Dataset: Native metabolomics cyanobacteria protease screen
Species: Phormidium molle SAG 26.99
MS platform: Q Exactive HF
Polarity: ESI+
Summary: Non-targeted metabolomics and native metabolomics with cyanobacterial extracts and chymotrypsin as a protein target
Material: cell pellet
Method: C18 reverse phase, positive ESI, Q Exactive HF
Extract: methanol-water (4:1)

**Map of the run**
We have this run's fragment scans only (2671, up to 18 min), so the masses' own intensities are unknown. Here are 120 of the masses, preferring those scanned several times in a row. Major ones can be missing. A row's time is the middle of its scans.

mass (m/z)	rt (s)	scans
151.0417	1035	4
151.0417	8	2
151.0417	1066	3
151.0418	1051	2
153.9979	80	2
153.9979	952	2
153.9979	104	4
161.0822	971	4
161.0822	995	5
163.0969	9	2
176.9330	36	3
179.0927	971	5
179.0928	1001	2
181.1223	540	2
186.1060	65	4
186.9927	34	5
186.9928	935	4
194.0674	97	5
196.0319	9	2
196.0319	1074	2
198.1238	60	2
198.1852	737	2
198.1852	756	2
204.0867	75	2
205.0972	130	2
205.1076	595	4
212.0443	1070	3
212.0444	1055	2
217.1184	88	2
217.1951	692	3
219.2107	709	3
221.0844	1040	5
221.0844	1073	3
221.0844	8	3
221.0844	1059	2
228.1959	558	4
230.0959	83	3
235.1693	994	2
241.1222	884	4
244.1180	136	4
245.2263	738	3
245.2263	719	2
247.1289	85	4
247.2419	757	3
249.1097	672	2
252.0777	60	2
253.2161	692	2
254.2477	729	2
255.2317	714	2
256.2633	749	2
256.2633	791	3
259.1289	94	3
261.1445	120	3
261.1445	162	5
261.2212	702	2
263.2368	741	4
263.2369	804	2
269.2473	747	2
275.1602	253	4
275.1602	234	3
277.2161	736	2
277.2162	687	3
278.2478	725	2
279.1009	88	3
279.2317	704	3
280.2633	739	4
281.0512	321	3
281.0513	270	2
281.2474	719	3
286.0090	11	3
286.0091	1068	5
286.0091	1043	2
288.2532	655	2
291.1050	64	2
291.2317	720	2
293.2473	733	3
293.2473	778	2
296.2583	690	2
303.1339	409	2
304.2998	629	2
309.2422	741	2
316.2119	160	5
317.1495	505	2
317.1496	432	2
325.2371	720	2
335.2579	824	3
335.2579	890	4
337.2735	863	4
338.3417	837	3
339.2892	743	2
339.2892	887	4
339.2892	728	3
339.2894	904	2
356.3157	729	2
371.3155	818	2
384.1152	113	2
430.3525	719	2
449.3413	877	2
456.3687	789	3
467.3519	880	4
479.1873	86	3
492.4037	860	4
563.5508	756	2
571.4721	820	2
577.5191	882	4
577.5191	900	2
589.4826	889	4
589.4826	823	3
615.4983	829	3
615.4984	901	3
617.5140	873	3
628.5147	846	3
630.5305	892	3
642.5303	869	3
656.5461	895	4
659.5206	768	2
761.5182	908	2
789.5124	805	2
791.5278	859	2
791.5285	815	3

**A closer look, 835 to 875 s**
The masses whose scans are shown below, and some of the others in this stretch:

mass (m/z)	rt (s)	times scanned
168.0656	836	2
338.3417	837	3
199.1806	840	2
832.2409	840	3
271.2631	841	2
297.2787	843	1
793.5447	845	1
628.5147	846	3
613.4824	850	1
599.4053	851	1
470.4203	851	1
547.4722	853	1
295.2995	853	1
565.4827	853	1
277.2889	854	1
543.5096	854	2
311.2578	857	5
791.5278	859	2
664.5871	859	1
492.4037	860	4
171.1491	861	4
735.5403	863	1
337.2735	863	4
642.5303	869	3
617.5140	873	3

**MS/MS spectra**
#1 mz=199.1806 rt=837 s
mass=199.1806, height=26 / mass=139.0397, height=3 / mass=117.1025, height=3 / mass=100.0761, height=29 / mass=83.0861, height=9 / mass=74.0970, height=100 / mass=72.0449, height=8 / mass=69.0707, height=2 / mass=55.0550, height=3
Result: Ion C11H23N2O+, likely [M+H]+ of C11H22N2O; structure open. Likely class: Organic carbonic acids and derivatives.
Structure candidates for C11H22N2O [M+H]+, most likely first: 3-cyclohexyl-1,1-diethylurea, CCN(CC)C(=O)NC1CCCCC1: 0.20; not listed: 0.80
Peak formulas, by exact mass: m/z 199.1806 C11H23N2O+ (precursor); m/z 100.0761 C5H10NO+; m/z 83.0861 C6H11+; m/z 74.0970 C4H12N+; m/z 72.0449 C3H6NO+

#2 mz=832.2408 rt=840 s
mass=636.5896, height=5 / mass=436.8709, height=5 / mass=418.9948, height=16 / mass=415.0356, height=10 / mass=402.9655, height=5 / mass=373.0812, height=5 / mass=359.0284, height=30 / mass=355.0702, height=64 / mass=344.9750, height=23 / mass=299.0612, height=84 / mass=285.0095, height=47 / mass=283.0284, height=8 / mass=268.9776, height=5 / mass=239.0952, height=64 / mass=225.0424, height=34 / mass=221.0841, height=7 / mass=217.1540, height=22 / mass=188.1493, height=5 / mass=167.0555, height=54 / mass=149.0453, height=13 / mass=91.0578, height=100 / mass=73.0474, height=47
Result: Reads as siloxane background ion.

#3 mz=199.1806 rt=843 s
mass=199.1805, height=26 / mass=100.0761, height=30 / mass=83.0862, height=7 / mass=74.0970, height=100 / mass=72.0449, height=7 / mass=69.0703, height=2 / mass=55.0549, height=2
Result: Ion C11H23N2O+, likely [M+H]+ of C11H22N2O; structure open.
Structure candidates for C11H22N2O [M+H]+, most likely first: 3-cyclohexyl-1,1-diethylurea, CCN(CC)C(=O)NC1CCCCC1: 0.20; not listed: 0.80
Peak formulas, by exact mass: m/z 199.1805 C11H23N2O+ (precursor); m/z 100.0761 C5H10NO+; m/z 83.0862 C6H11+; m/z 74.0970 C4H12N+; m/z 72.0449 C3H6NO+

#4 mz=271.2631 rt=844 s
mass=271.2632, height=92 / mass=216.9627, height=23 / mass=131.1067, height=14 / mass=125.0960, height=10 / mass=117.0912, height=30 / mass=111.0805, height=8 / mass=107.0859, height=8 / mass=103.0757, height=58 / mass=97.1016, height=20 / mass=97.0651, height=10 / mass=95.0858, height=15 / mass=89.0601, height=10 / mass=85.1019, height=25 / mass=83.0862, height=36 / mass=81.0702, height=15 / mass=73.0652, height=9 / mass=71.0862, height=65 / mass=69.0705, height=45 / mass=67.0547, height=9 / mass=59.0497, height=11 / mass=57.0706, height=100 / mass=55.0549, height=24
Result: Ion C17H35O2+, likely [M+H]+ of C17H34O2; structure open. Likely class: Fatty Acyls.
Structure candidates for C17H34O2 [M+H]+, most likely first: Methyl hexadecanoate, CCCCCCCCCCCCCCCC(=O)OC: 0.38; not listed: 0.62
Peak formulas, by exact mass: m/z 271.2632 C17H35O2+ (precursor); m/z 131.1067 C7H15O2+; m/z 125.0960 C8H13O+; m/z 117.0912 C6H13O2+; m/z 111.0805 C7H11O+; m/z 107.0859 C8H11+; m/z 103.0757 C5H11O2+; m/z 97.1016 C7H13+; m/z 97.0651 C6H9O+; m/z 95.0858 C7H11+; m/z 85.1019 C6H13+; m/z 83.0862 C6H11+; m/z 81.0702 C6H9+; m/z 73.0652 C4H9O+; m/z 71.0862 C5H11+; m/z 69.0705 C5H9+; m/z 67.0547 C5H7+; m/z 59.0497 C3H7O+; m/z 57.0706 C4H9+; m/z 55.0549 C4H7+

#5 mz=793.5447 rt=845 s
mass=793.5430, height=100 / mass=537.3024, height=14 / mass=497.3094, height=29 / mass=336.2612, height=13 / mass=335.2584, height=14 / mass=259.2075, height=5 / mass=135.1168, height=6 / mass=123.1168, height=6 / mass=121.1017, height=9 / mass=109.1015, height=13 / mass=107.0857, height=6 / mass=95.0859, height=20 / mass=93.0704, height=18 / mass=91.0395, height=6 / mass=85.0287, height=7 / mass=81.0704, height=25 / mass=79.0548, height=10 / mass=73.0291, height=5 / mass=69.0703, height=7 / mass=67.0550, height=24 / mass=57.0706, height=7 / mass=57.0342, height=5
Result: Fragments with one fitting formula: 135.1168 C10H15+, 123.1168 C9H15+, 121.1017 C9H13+, 109.1015 C8H13+, 107.0857 C8H11+, 95.0859 C7H11+, 93.0704 C7H9+, 91.0395 C3H7O3+, 85.0287 C4H5O2+, 81.0704 C6H9+, 79.0548 C6H7+, 69.0703 C5H9+.

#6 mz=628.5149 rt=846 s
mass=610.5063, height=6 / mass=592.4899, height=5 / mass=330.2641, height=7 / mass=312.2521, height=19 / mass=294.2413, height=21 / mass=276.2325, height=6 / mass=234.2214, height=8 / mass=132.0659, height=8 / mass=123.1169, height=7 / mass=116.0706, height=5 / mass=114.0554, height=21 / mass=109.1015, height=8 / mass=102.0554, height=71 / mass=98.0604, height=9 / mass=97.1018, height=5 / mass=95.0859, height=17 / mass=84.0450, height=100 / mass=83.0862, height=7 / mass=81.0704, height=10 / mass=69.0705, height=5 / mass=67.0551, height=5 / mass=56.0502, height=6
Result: Best formula C36H69NO7 as [M+H]+; not identified further.
Peak formulas, by exact mass: m/z 610.5063 C36H68NO6+; m/z 330.2641 C18H36NO4+; m/z 276.2325 C18H30NO+; m/z 234.2214 C16H28N+; m/z 132.0659 C5H10NO3+; m/z 123.1169 C9H15+; m/z 116.0706 C5H10NO2+; m/z 114.0554 C5H8NO2+; m/z 109.1015 C8H13+; m/z 102.0554 C4H8NO2+; m/z 98.0604 C5H8NO+; m/z 97.1018 C7H13+; m/z 95.0859 C7H11+; m/z 84.0450 C4H6NO+; m/z 83.0862 C6H11+; m/z 81.0704 C6H9+; m/z 69.0705 C5H9+; m/z 67.0551 C5H7+; m/z 56.0502 C3H6N+

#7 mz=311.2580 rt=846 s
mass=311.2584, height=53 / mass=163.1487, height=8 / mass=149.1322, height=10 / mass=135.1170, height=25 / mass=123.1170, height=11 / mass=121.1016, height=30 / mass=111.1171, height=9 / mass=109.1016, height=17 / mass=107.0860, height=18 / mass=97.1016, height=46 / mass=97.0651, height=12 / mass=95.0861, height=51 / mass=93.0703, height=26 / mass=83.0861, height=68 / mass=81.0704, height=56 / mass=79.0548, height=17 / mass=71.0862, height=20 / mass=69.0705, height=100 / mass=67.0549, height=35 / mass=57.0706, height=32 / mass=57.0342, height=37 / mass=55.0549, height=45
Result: Ion formula C19H35O3+; adduct and structure open. Likely class: Glycerolipids.
Peak formulas, by exact mass: m/z 311.2584 C19H35O3+ (precursor); m/z 163.1487 C12H19+; m/z 149.1322 C11H17+; m/z 135.1170 C10H15+; m/z 123.1170 C9H15+; m/z 121.1016 C9H13+; m/z 111.1171 C8H15+; m/z 109.1016 C8H13+; m/z 107.0860 C8H11+; m/z 97.1016 C7H13+; m/z 97.0651 C6H9O+; m/z 95.0861 C7H11+; m/z 93.0703 C7H9+; m/z 83.0861 C6H11+; m/z 81.0704 C6H9+; m/z 79.0548 C6H7+; m/z 71.0862 C5H11+; m/z 69.0705 C5H9+; m/z 67.0549 C5H7+; m/z 57.0706 C4H9+; m/z 57.0342 C3H5O+; m/z 55.0549 C4H7+

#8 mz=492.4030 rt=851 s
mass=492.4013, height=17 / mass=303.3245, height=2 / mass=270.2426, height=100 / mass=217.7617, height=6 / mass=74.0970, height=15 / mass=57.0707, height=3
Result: Ion C28H55NNaO4+, likely [M+Na]+ of C28H55NO4; structure open. Likely class: Fatty Acyls. Another ion of the same compound would help confirm this.
Peak formulas, by exact mass: m/z 492.4013 C28H55NNaO4+ (precursor); m/z 270.2426 C16H32NO2+; m/z 74.0970 C4H12N+

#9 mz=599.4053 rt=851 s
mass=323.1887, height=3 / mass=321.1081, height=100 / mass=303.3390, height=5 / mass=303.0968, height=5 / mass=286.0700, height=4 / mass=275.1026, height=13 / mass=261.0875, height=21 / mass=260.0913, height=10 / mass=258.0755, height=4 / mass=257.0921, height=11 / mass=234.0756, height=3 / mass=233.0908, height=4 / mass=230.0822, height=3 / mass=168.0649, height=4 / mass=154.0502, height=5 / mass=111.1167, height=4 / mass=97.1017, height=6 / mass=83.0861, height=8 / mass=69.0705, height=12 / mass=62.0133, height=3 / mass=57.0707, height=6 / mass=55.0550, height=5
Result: Fragments with one fitting formula: 154.0502 C7H8NO3+, 97.1017 C7H13+, 83.0861 C6H11+, 69.0705 C5H9+.

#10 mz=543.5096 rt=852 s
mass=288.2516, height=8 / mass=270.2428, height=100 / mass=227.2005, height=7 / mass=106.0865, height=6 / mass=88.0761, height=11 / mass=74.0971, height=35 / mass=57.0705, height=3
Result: Ion C32H67N2O4+, likely [M+NH4]+ of C32H63NO4; structure open.
Structure candidates for C32H63NO4 [M+NH4]+, most likely first: CCCCCCCCCCCCCCCC(=O)OCCN(CCO)C(=O)CCCCCCCCCCC (in silico): 0.20; not listed: 0.80
Peak formulas, by exact mass: m/z 270.2428 C16H32NO2+; m/z 227.2005 C14H27O2+; m/z 106.0865 C4H12NO2+; m/z 88.0761 C4H10NO+; m/z 74.0971 C4H12N+

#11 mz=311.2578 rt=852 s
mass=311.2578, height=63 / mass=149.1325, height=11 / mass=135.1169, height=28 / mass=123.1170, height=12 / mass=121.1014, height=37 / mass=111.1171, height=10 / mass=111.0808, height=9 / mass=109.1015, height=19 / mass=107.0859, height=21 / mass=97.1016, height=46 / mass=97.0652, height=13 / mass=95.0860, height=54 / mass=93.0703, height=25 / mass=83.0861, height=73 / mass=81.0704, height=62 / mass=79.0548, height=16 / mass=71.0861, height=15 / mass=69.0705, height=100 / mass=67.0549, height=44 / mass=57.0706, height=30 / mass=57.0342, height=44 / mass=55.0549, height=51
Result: Ion formula C19H35O3+; adduct and structure open. Likely class: Glycerolipids.
Peak formulas, by exact mass: m/z 311.2578 C19H35O3+ (precursor); m/z 149.1325 C11H17+; m/z 135.1169 C10H15+; m/z 123.1170 C9H15+; m/z 121.1014 C9H13+; m/z 111.1171 C8H15+; m/z 111.0808 C7H11O+; m/z 109.1015 C8H13+; m/z 107.0859 C8H11+; m/z 97.1016 C7H13+; m/z 97.0652 C6H9O+; m/z 95.0860 C7H11+; m/z 93.0703 C7H9+; m/z 83.0861 C6H11+; m/z 81.0704 C6H9+; m/z 79.0548 C6H7+; m/z 71.0861 C5H11+; m/z 69.0705 C5H9+; m/z 67.0549 C5H7+; m/z 57.0706 C4H9+; m/z 57.0342 C3H5O+; m/z 55.0549 C4H7+

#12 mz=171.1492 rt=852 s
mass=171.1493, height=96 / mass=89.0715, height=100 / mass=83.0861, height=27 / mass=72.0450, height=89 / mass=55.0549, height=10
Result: Ion C9H19N2O+, likely [M+H]+ of C9H18N2O; structure open.
Structure candidates for C9H18N2O [M+H]+, most likely first: 3-Cyclohexyl-1,1-dimethylurea, CN(C)C(=O)NC1CCCCC1: 0.28; not listed: 0.72
Peak formulas, by exact mass: m/z 171.1493 C9H19N2O+ (precursor); m/z 89.0715 C3H9N2O+; m/z 83.0861 C6H11+; m/z 72.0450 C3H6NO+; m/z 55.0549 C4H7+

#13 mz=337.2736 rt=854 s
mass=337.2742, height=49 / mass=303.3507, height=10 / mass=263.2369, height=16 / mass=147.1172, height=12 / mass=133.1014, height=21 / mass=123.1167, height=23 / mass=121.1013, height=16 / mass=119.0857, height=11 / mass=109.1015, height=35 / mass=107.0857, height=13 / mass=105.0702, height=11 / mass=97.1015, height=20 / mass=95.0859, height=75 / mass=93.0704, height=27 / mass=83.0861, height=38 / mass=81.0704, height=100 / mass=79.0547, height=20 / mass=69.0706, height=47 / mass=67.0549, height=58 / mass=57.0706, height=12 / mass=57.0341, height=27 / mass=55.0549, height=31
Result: Lipid MG 18:2 (C21H38O4, [M+H-H2O]+); chains and positions are not fixed.
Peak formulas, by exact mass: m/z 337.2742 C21H37O3+ (precursor); m/z 263.2369 C18H31O+; m/z 147.1172 C11H15+; m/z 133.1014 C10H13+; m/z 123.1167 C9H15+; m/z 121.1013 C9H13+; m/z 119.0857 C9H11+; m/z 109.1015 C8H13+; m/z 107.0857 C8H11+; m/z 105.0702 C8H9+; m/z 97.1015 C7H13+; m/z 95.0859 C7H11+; m/z 93.0704 C7H9+; m/z 83.0861 C6H11+; m/z 81.0704 C6H9+; m/z 79.0547 C6H7+; m/z 69.0706 C5H9+; m/z 67.0549 C5H7+; m/z 57.0706 C4H9+; m/z 57.0341 C3H5O+; m/z 55.0549 C4H7+

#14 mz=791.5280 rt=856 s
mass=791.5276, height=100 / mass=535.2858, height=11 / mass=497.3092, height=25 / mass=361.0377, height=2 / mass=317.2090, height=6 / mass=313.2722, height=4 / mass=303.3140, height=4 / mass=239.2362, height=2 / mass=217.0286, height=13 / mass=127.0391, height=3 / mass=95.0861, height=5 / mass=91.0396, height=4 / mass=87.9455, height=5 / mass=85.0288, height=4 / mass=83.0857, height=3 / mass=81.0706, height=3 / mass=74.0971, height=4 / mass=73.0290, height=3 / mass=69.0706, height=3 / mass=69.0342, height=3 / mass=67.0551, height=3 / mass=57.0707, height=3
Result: Ion formula probably C43H76NaO11+.
Peak formulas, by exact mass: m/z 791.5276 C43H76NaO11+ (precursor); m/z 497.3092 C25H46NaO8+; m/z 317.2090 C18H30NaO3+; m/z 127.0391 C6H7O3+; m/z 95.0861 C7H11+; m/z 91.0396 C3H7O3+; m/z 85.0288 C4H5O2+; m/z 83.0857 C6H11+; m/z 81.0706 C6H9+; m/z 73.0290 C3H5O2+; m/z 69.0706 C5H9+; m/z 69.0342 C4H5O+; m/z 67.0551 C5H7+; m/z 57.0707 C4H9+

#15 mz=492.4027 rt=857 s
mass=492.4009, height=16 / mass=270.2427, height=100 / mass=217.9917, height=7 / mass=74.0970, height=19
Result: Ion C28H55NNaO4+, likely [M+Na]+ of C28H55NO4; structure open. Likely class: Fatty Acyls. Another ion of the same compound would help confirm this.
Peak formulas, by exact mass: m/z 492.4009 C28H55NNaO4+ (precursor); m/z 270.2427 C16H32NO2+; m/z 74.0970 C4H12N+

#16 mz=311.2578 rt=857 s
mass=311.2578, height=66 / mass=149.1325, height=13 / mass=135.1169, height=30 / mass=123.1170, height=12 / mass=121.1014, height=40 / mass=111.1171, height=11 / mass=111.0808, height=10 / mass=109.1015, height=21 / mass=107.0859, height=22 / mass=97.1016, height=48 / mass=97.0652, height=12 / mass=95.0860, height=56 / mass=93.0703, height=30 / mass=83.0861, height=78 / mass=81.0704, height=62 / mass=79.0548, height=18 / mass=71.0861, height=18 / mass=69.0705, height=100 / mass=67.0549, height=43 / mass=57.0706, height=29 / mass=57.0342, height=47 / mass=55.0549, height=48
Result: Ion formula C19H35O3+; adduct and structure open. Likely class: Glycerolipids.
Peak formulas, by exact mass: m/z 311.2578 C19H35O3+ (precursor); m/z 149.1325 C11H17+; m/z 135.1169 C10H15+; m/z 123.1170 C9H15+; m/z 121.1014 C9H13+; m/z 111.1171 C8H15+; m/z 111.0808 C7H11O+; m/z 109.1015 C8H13+; m/z 107.0859 C8H11+; m/z 97.1016 C7H13+; m/z 97.0652 C6H9O+; m/z 95.0860 C7H11+; m/z 93.0703 C7H9+; m/z 83.0861 C6H11+; m/z 81.0704 C6H9+; m/z 79.0548 C6H7+; m/z 71.0861 C5H11+; m/z 69.0705 C5H9+; m/z 67.0549 C5H7+; m/z 57.0706 C4H9+; m/z 57.0342 C3H5O+; m/z 55.0549 C4H7+

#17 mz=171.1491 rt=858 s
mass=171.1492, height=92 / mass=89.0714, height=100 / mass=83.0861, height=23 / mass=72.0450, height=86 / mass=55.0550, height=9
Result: Ion C9H19N2O+, likely [M+H]+ of C9H18N2O; structure open.
Structure candidates for C9H18N2O [M+H]+, most likely first: 3-Cyclohexyl-1,1-dimethylurea, CN(C)C(=O)NC1CCCCC1: 0.28; not listed: 0.72
Peak formulas, by exact mass: m/z 171.1492 C9H19N2O+ (precursor); m/z 89.0714 C3H9N2O+; m/z 83.0861 C6H11+; m/z 72.0450 C3H6NO+; m/z 55.0550 C4H7+

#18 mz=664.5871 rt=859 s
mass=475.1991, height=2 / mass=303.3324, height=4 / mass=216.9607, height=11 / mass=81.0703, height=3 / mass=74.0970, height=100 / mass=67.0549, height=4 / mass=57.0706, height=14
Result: Ion formula probably C41H78NO5+.
Peak formulas, by exact mass: m/z 74.0970 C4H12N+; m/z 57.0706 C4H9+

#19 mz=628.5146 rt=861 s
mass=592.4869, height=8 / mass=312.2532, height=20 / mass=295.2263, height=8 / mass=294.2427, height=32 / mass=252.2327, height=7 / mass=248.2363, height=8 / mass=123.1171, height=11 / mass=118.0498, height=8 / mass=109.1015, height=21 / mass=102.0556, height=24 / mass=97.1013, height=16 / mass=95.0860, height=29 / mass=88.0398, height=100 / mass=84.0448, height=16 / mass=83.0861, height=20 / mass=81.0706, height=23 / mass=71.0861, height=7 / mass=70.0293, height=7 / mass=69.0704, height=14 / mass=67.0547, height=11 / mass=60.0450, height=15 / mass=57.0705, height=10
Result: Ion formula probably C36H70NO7+.
Peak formulas, by exact mass: m/z 312.2532 C18H34NO3+; m/z 294.2427 C18H32NO2+; m/z 252.2327 C16H30NO+; m/z 123.1171 C9H15+; m/z 109.1015 C8H13+; m/z 97.1013 C7H13+; m/z 95.0860 C7H11+; m/z 83.0861 C6H11+; m/z 81.0706 C6H9+; m/z 71.0861 C5H11+; m/z 69.0704 C5H9+; m/z 67.0547 C5H7+; m/z 57.0705 C4H9+

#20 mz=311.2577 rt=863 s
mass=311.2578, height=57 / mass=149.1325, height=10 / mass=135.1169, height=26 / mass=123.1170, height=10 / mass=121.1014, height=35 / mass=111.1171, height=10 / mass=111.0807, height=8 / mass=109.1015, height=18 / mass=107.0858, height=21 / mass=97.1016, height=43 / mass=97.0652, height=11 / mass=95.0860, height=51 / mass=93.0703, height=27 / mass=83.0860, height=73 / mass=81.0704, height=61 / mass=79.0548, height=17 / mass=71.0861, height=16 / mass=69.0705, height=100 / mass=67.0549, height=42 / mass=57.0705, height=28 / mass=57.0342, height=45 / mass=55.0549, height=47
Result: Ion formula C19H35O3+; adduct and structure open.
Peak formulas, by exact mass: m/z 311.2578 C19H35O3+ (precursor); m/z 149.1325 C11H17+; m/z 135.1169 C10H15+; m/z 123.1170 C9H15+; m/z 121.1014 C9H13+; m/z 111.1171 C8H15+; m/z 111.0807 C7H11O+; m/z 109.1015 C8H13+; m/z 107.0858 C8H11+; m/z 97.1016 C7H13+; m/z 97.0652 C6H9O+; m/z 95.0860 C7H11+; m/z 93.0703 C7H9+; m/z 83.0860 C6H11+; m/z 81.0704 C6H9+; m/z 79.0548 C6H7+; m/z 71.0861 C5H11+; m/z 69.0705 C5H9+; m/z 67.0549 C5H7+; m/z 57.0705 C4H9+; m/z 57.0342 C3H5O+; m/z 55.0549 C4H7+

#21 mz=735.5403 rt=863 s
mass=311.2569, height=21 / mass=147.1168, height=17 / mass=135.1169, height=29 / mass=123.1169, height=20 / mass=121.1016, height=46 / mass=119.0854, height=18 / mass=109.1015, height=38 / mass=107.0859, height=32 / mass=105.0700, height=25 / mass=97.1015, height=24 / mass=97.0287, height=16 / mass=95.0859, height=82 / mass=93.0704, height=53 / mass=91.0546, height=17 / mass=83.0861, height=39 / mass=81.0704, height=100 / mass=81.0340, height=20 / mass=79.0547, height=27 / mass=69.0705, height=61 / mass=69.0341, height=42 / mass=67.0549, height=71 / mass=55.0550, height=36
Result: Fragments with one fitting formula: 147.1168 C11H15+, 135.1169 C10H15+, 123.1169 C9H15+, 121.1016 C9H13+, 119.0854 C9H11+, 109.1015 C8H13+, 107.0859 C8H11+, 105.0700 C8H9+, 97.1015 C7H13+, 97.0287 C5H5O2+, 95.0859 C7H11+, 93.0704 C7H9+, 91.0546 C7H7+, 83.0861 C6H11+, 81.0704 C6H9+, 81.0340 C5H5O+, 79.0547 C6H7+, 69.0705 C5H9+, 69.0341 C4H5O+.

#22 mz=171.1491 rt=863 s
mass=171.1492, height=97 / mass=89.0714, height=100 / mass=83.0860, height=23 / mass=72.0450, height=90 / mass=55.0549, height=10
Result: Ion C9H19N2O+, likely [M+H]+ of C9H18N2O; structure open.
Structure candidates for C9H18N2O [M+H]+, most likely first: 3-Cyclohexyl-1,1-dimethylurea, CN(C)C(=O)NC1CCCCC1: 0.28; not listed: 0.72
Peak formulas, by exact mass: m/z 171.1492 C9H19N2O+ (precursor); m/z 89.0714 C3H9N2O+; m/z 83.0860 C6H11+; m/z 72.0450 C3H6NO+; m/z 55.0549 C4H7+

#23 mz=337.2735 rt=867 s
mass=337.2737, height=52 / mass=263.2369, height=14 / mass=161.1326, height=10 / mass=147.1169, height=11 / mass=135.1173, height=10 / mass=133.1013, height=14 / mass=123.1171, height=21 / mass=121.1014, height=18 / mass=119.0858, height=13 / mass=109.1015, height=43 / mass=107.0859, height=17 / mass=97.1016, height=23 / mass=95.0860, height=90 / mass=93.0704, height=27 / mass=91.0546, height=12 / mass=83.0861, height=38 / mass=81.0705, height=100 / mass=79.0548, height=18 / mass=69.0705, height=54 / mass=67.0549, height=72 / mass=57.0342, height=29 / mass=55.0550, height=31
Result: Lipid MG 18:2 (C21H38O4, [M+H-H2O]+); chains and positions are not fixed.
Peak formulas, by exact mass: m/z 337.2737 C21H37O3+ (precursor); m/z 263.2369 C18H31O+; m/z 161.1326 C12H17+; m/z 147.1169 C11H15+; m/z 135.1173 C10H15+; m/z 133.1013 C10H13+; m/z 123.1171 C9H15+; m/z 121.1014 C9H13+; m/z 119.0858 C9H11+; m/z 109.1015 C8H13+; m/z 107.0859 C8H11+; m/z 97.1016 C7H13+; m/z 95.0860 C7H11+; m/z 93.0704 C7H9+; m/z 91.0546 C7H7+; m/z 83.0861 C6H11+; m/z 81.0705 C6H9+; m/z 79.0548 C6H7+; m/z 69.0705 C5H9+; m/z 67.0549 C5H7+; m/z 57.0342 C3H5O+; m/z 55.0550 C4H7+

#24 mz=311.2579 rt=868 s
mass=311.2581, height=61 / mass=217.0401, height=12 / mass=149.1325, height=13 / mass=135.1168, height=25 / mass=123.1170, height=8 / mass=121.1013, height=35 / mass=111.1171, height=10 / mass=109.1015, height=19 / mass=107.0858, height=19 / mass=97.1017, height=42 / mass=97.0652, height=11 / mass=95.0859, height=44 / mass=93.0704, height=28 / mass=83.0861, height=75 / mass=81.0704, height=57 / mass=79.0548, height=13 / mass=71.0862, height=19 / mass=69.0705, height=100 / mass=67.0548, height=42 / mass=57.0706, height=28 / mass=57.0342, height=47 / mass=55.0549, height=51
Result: Ion formula C19H35O3+; adduct and structure open. Likely class: Glycerolipids.
Peak formulas, by exact mass: m/z 311.2581 C19H35O3+ (precursor); m/z 149.1325 C11H17+; m/z 135.1168 C10H15+; m/z 123.1170 C9H15+; m/z 121.1013 C9H13+; m/z 111.1171 C8H15+; m/z 109.1015 C8H13+; m/z 107.0858 C8H11+; m/z 97.1017 C7H13+; m/z 97.0652 C6H9O+; m/z 95.0859 C7H11+; m/z 93.0704 C7H9+; m/z 83.0861 C6H11+; m/z 81.0704 C6H9+; m/z 79.0548 C6H7+; m/z 71.0862 C5H11+; m/z 69.0705 C5H9+; m/z 67.0548 C5H7+; m/z 57.0706 C4H9+; m/z 57.0342 C3H5O+; m/z 55.0549 C4H7+

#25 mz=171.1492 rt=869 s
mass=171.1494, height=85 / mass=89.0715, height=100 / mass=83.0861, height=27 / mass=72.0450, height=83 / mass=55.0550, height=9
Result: Ion C9H19N2O+, likely [M+H]+ of C9H18N2O; structure open.
Structure candidates for C9H18N2O [M+H]+, most likely first: 3-Cyclohexyl-1,1-dimethylurea, CN(C)C(=O)NC1CCCCC1: 0.28; not listed: 0.72
Peak formulas, by exact mass: m/z 171.1494 C9H19N2O+ (precursor); m/z 89.0715 C3H9N2O+; m/z 83.0861 C6H11+; m/z 72.0450 C3H6NO+; m/z 55.0550 C4H7+

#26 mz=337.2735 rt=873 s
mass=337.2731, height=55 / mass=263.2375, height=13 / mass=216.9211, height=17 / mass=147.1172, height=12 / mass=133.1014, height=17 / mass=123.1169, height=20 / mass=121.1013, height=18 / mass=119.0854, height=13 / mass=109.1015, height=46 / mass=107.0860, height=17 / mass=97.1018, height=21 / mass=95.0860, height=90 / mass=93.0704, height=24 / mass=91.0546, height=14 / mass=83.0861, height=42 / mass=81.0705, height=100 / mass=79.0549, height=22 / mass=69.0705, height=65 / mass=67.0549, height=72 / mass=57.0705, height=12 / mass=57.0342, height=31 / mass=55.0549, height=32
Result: Lipid MG 18:2 (C21H38O4, [M+H-H2O]+); chains and positions are not fixed.
Peak formulas, by exact mass: m/z 337.2731 C21H37O3+ (precursor); m/z 263.2375 C18H31O+; m/z 147.1172 C11H15+; m/z 133.1014 C10H13+; m/z 123.1169 C9H15+; m/z 121.1013 C9H13+; m/z 119.0854 C9H11+; m/z 109.1015 C8H13+; m/z 107.0860 C8H11+; m/z 97.1018 C7H13+; m/z 95.0860 C7H11+; m/z 93.0704 C7H9+; m/z 91.0546 C7H7+; m/z 83.0861 C6H11+; m/z 81.0705 C6H9+; m/z 79.0549 C6H7+; m/z 69.0705 C5H9+; m/z 67.0549 C5H7+; m/z 57.0705 C4H9+; m/z 57.0342 C3H5O+; m/z 55.0549 C4H7+

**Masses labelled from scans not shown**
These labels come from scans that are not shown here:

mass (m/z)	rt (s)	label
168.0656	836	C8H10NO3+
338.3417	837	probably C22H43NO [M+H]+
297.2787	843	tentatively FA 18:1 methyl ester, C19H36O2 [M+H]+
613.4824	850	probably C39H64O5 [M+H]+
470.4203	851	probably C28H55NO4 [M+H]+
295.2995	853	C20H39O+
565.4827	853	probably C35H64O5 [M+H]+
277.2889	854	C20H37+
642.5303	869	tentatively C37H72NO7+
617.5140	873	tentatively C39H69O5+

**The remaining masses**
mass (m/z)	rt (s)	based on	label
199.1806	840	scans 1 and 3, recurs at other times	probably C11H22N2O [M+H]+ (perhaps background, or a peak's tail)
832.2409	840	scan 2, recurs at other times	probably a siloxane background ion (perhaps background, or a peak's tail)
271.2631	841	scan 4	probably C17H34O2 [M+H]+
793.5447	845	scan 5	unknown
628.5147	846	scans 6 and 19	probably C36H69NO7 [M+H]+
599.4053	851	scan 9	unknown
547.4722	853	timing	probably [M+H-H2O]+ of the molecule that gives 565.4827 (C35H64O5)
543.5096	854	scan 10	probably C32H63NO4 [M+NH4]+
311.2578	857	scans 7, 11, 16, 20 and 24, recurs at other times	C19H35O3+ (perhaps background, or a peak's tail)
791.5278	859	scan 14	tentatively C43H76NaO11+
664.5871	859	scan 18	tentatively C41H78NO5+
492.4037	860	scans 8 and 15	probably C28H55NO4 [M+Na]+
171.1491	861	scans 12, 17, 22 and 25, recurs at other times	probably C9H18N2O [M+H]+ (perhaps background, or a peak's tail)
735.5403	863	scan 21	unknown
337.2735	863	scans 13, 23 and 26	MG 18:2, C21H38O4 [M+H-H2O]+

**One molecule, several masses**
- At 853 s, 2 masses probably come from one molecule, C35H64O5: 565.4827 [M+H]+ and 547.4722 [M+H-H2O]+.